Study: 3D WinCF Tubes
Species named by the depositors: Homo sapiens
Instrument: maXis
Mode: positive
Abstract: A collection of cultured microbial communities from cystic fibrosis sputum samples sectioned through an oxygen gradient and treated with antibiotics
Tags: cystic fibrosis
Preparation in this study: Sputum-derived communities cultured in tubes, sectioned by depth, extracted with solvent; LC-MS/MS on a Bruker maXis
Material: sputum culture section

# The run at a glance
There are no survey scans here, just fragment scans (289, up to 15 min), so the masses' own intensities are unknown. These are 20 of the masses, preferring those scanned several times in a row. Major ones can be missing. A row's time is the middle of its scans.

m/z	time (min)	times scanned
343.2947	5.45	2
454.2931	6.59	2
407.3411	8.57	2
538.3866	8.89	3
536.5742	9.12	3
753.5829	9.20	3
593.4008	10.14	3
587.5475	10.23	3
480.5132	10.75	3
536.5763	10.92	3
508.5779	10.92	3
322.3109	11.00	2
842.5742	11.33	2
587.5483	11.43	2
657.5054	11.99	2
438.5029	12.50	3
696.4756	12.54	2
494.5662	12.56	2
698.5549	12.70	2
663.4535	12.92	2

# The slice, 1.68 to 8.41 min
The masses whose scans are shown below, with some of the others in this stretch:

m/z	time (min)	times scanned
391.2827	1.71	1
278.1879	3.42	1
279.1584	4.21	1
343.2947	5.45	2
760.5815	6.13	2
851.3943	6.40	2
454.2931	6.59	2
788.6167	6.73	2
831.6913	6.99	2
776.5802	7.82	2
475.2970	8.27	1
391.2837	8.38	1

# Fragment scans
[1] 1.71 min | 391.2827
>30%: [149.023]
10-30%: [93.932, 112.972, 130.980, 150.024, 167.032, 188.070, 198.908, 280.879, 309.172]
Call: Ion C24H39O4+, likely [M+H]+ of C24H38O4; structure open. Likely class: Benzene and substituted derivatives.
Peaks:
- 149.023 C8H5O3+
- 167.032 C8H7O4+

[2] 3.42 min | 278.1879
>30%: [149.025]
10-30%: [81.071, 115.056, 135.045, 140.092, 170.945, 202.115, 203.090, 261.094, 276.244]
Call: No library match. Candidate ion formulas, none certain: C20H24N+ 0.12.

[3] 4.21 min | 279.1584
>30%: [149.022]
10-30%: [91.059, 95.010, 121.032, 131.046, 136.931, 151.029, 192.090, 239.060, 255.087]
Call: Ion C16H23O4+, likely [M+H]+ of C16H22O4; structure open. Much of the strong signal is not assigned to this ion.

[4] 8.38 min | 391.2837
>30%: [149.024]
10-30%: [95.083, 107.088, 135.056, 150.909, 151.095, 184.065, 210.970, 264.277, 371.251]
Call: Ion C24H39O4+, likely [M+H]+ of C24H38O4; structure open. Much of the strong signal is not assigned to this ion.

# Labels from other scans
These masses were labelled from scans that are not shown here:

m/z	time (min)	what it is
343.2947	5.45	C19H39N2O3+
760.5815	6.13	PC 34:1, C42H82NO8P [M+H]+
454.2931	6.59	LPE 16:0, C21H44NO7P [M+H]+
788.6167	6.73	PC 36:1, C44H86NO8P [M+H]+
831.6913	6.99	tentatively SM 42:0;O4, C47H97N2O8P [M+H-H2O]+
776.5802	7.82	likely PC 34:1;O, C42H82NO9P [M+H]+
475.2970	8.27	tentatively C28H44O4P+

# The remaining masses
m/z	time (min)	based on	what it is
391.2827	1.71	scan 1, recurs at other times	probably C24H38O4 [M+H]+ (perhaps background, or a peak's tail)
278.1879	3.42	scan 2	unknown
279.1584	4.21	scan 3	probably C16H22O4 [M+H]+ (the spectrum may be mixed)
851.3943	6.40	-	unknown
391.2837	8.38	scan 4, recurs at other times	probably C24H38O4 [M+H]+ (the spectrum may be mixed) (perhaps background, or a peak's tail)